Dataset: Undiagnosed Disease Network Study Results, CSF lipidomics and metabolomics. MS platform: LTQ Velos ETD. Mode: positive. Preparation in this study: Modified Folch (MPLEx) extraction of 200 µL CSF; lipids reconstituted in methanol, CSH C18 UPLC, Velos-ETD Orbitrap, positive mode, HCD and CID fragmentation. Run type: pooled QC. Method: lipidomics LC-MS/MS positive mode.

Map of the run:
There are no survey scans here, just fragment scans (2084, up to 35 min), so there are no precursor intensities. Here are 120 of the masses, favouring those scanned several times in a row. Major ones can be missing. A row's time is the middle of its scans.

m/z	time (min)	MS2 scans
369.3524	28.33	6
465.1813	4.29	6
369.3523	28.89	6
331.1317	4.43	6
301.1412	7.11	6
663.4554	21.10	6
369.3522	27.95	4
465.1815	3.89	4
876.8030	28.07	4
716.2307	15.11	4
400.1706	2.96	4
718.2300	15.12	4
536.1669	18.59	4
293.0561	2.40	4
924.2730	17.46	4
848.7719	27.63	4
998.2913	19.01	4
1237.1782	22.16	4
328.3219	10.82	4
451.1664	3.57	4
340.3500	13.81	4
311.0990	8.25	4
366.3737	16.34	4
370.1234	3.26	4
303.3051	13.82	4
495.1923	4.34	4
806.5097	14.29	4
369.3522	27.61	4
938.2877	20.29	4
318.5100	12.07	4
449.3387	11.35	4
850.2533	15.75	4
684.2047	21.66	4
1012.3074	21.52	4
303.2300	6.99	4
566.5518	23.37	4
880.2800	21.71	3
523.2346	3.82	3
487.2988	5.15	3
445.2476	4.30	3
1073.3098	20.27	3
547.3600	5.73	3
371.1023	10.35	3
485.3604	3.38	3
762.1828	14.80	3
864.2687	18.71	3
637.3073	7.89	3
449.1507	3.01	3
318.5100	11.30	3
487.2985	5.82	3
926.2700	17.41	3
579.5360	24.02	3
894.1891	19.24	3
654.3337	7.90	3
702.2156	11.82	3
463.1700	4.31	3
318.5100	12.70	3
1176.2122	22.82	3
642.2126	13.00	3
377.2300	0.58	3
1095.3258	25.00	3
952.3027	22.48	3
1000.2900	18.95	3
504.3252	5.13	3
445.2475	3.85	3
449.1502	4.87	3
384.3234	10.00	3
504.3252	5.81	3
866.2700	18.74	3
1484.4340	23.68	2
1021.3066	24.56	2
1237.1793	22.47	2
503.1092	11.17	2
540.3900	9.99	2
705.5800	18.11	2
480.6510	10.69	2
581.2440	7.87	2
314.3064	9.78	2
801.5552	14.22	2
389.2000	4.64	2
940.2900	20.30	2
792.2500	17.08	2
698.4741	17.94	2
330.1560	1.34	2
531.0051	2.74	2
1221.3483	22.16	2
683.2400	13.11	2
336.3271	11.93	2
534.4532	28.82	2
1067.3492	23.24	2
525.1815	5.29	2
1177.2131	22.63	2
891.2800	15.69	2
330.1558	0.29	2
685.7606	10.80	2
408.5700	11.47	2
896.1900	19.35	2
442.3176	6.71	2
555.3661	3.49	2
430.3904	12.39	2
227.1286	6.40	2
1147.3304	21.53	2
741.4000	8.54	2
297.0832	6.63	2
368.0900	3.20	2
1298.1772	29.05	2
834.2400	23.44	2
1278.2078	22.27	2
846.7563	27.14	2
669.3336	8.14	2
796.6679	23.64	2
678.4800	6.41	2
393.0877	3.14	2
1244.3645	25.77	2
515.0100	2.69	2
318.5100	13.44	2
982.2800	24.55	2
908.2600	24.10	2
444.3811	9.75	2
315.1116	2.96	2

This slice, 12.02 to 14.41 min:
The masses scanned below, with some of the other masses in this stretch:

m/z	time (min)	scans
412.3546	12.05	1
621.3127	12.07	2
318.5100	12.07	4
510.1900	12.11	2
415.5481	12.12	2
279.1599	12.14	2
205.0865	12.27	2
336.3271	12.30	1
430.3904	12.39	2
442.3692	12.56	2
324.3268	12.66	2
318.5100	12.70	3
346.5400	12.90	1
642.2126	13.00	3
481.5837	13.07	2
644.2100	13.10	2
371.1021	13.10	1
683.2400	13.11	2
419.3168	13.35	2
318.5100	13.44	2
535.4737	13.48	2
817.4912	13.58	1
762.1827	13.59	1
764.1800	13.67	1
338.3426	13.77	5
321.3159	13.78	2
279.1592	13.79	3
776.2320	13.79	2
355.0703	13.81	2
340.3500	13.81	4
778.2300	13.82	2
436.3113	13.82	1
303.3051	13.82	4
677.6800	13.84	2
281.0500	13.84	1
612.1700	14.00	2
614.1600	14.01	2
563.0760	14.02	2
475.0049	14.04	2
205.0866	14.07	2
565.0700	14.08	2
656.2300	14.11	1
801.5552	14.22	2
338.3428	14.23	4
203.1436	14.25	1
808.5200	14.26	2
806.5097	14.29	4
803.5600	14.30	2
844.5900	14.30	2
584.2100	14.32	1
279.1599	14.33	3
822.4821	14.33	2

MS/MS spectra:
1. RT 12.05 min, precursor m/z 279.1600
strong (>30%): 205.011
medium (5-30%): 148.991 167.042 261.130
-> The ion is C16H23O4+. This scan alone may not settle the call. Much of the strong signal is not assigned to this ion.

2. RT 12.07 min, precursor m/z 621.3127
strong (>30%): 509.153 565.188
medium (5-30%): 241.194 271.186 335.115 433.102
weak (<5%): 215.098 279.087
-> The ion is C33H51O7P2+. This scan alone may not settle the call. Much of the strong signal is not assigned to this ion.

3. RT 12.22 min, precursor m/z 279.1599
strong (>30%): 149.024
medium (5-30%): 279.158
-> Likely formula C16H22O4 ([M+H]+, ion C16H23O4+). Estimated probability 0.85. Class: Benzene and substituted derivatives.
Annotated peaks:
  279.158 C16H23O4+ precursor
  149.024 C8H5O3+

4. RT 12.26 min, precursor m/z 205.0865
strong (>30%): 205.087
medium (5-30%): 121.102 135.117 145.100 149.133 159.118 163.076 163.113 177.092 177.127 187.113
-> Tentative composition C12H13O3+. This scan alone may not settle the call.

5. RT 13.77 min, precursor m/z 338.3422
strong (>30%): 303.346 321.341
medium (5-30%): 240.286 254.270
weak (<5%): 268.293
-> Tentative composition C22H44NO+. Estimated probability 0.68.

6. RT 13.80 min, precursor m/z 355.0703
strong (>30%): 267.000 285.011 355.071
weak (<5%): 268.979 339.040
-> Likely siloxane background ion. Estimated probability 0.95.

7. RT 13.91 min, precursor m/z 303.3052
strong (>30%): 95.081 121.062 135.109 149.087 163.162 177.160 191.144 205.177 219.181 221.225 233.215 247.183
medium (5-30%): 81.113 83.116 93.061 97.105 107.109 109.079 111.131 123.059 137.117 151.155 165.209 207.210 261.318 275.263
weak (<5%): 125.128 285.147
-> The ion is C22H39+. This scan alone may not settle the call. Much of the strong signal is not assigned to this ion.

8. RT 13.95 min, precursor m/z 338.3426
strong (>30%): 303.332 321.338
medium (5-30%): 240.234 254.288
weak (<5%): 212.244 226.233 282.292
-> The ion is C22H44NO+. This scan alone may not settle the call.

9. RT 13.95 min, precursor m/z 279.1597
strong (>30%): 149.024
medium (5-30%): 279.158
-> Likely formula C16H22O4 ([M+H]+, ion C16H23O4+). Estimated probability 0.80.
Annotated peaks:
  279.158 C16H23O4+ precursor
  149.024 C8H5O3+

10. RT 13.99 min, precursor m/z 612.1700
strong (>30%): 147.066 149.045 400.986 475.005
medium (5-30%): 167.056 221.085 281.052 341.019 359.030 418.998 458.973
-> Likely siloxane background ion. Estimated probability 0.95.

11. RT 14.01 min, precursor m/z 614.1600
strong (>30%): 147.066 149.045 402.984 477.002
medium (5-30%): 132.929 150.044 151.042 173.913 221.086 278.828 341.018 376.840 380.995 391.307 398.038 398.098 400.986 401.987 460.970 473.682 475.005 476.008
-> Likely siloxane background ion. Estimated probability 0.95.

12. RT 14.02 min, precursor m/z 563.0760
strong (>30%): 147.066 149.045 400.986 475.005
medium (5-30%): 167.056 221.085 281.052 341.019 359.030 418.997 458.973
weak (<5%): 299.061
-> Likely siloxane background ion. Estimated probability 0.95.

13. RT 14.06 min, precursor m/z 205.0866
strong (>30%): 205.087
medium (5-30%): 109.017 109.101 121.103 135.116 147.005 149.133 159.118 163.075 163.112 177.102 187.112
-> The ion is C12H13O3+. This scan alone may not settle the call.

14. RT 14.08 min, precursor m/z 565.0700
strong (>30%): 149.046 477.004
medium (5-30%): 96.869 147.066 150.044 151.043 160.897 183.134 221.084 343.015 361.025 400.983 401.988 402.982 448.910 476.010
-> Likely siloxane background ion. Estimated probability 0.95.

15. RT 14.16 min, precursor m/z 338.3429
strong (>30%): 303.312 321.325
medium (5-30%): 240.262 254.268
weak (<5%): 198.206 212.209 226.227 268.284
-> Tentative composition C22H44NO+. This scan alone may not settle the call. Much of the strong signal is not assigned to this ion.

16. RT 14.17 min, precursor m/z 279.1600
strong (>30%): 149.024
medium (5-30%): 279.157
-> Likely formula C16H22O4 ([M+H]+, ion C16H23O4+). Estimated probability 0.79.
Structure candidates for C16H22O4 [M+H]+, most likely first:
  Dibutyl phthalate, CCCCOC(=O)c1ccccc1C(=O)OCCCC: 0.30
  Diisobutyl phthalate, CC(C)COC(=O)c1ccccc1C(=O)OCC(C)C: 0.07
  Octyl hydrogen phthalate, CCCCCCCCOC(=O)c1ccccc1C(=O)O: 0.06
  none of these: 0.57
Annotated peaks:
  279.157 C16H23O4+ precursor
  149.024 C8H5O3+

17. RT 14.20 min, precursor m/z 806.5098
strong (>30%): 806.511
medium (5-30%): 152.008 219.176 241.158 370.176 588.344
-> [M+Na]+ of C48H69N3O6; a weak lead is CC(C)Cc1cc(Cn2c(=O)n(Cc3cc(CC(C)C)c(O)c(C(C)(C)C)c3)c(=O)n(Cc3cc(CC(C)C)c(O)c(C(C)(C)C)c3)c2=O)cc(C(C)(C)C)c1O or something close to it. Estimated probability 0.51.
Annotated peaks:
  806.511 C48H69N3NaO6+ precursor
  370.176 C18H25N3NaO4+
  241.158 C15H22NaO+
  219.176 C15H23O+
  152.008 C3H3N3NaO3+

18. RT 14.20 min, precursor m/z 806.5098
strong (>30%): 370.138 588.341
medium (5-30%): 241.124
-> Likely formula C48H69N3O6 ([M+Na]+, ion C48H69N3NaO6+). This scan alone may not settle the call. Estimated probability 0.75.
Annotated peaks:
  588.341 C33H47N3NaO5+
  370.138 C17H21N3NaO5+

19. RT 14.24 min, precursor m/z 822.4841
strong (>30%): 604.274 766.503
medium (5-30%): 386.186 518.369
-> Comes out with scan 17, and the two masses fit one molecule, C48H69N3O6, as [M+Na]+ there and [M+K]+ here. So this ion is probably C48H69KN3O6+.
Annotated peaks:
  604.274 C36H41KN2O4+•
  386.186 C19H29KN3O3+

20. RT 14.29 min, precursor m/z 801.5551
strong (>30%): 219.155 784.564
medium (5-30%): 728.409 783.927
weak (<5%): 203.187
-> Appears at about the same time as scan 17, and together they fit one molecule, C48H69N3O6, as [M+Na]+ there and [M+NH4]+ here. So this ion is probably C48H73N4O6+.

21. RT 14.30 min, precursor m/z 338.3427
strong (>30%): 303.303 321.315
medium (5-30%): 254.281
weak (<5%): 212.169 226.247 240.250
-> Tentative composition C22H44NO+. Estimated probability 0.86.
Annotated peaks:
  321.315 C22H41O+ (NH3 lost)

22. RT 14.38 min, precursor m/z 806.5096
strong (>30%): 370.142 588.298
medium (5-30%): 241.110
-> Likely formula C48H69N3O6 ([M+Na]+, ion C48H69N3NaO6+). This scan alone may not settle the call. Estimated probability 0.75.

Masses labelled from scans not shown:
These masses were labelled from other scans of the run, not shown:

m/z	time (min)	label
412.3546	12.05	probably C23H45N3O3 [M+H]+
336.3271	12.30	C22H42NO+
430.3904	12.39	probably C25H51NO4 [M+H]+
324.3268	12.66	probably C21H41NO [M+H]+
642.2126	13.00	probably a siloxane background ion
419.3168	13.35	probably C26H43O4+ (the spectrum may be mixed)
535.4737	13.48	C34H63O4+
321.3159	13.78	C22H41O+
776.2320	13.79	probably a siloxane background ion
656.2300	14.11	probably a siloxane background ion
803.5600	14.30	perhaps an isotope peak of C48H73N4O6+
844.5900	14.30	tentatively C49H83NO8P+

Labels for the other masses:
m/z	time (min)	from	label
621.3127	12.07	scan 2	probably C33H51O7P2+ (the spectrum may be mixed)
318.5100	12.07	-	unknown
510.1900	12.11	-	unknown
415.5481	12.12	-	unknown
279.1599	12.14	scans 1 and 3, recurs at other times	probably C16H22O4 [M+H]+ (perhaps background, or a peak's tail)
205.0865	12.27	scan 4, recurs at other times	tentatively C12H13O3+ (perhaps background, or a peak's tail)
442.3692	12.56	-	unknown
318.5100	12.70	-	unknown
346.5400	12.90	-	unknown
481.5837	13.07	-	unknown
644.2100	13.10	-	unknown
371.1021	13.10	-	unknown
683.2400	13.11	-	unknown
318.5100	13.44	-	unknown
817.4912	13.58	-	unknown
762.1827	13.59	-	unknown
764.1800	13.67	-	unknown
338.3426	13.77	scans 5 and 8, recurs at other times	tentatively C22H44NO+ (perhaps background, or a peak's tail)
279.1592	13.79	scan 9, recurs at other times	probably C16H22O4 [M+H]+ (perhaps background, or a peak's tail)
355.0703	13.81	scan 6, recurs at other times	probably a siloxane background ion (perhaps background, or a peak's tail)
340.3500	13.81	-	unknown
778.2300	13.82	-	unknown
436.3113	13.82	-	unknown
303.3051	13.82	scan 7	probably C22H39+ (the spectrum may be mixed)
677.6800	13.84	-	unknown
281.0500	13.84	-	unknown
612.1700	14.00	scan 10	probably a siloxane background ion
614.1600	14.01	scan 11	probably a siloxane background ion
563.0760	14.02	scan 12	probably a siloxane background ion
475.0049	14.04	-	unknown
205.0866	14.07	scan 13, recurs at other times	probably C12H13O3+ (perhaps background, or a peak's tail)
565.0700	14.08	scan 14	probably a siloxane background ion
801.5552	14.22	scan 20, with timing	probably [M+NH4]+ of the molecule that gives 806.5097 (C48H69N3O6), usually a lab contaminant
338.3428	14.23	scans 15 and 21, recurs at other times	tentatively C22H44NO+ (the spectrum may be mixed) (perhaps background, or a peak's tail)
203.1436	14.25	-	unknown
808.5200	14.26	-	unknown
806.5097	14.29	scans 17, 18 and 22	tentatively CC(C)Cc1cc(Cn2c(=O)n(Cc3cc(CC(C)C)c(O)c(C(C)(C)C)c3)c(=O)n(Cc3cc(CC(C)C)c(O)c(C(C)(C)C)c3)c2=O)cc(C(C)(C)C)c1O or an isomer, C48H69N3O6 [M+Na]+, usually a lab contaminant
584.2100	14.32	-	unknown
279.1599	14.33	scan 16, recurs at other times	probably C16H22O4 [M+H]+ (perhaps background, or a peak's tail)
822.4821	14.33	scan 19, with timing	probably [M+K]+ of the molecule that gives 806.5097 (C48H69N3O6), usually a lab contaminant

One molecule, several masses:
- At 14.29 min, 3 masses probably come from one molecule, tentatively CC(C)Cc1cc(Cn2c(=O)n(Cc3cc(CC(C)C)c(O)c(C(C)(C)C)c3)c(=O)n(Cc3cc(CC(C)C)c(O)c(C(C)(C)C)c3)c2=O)cc(C(C)(C)C)c1O or an isomer (C48H69N3O6), usually a lab contaminant: 806.5097 [M+Na]+, 801.5552 [M+NH4]+ and 822.4821 [M+K]+.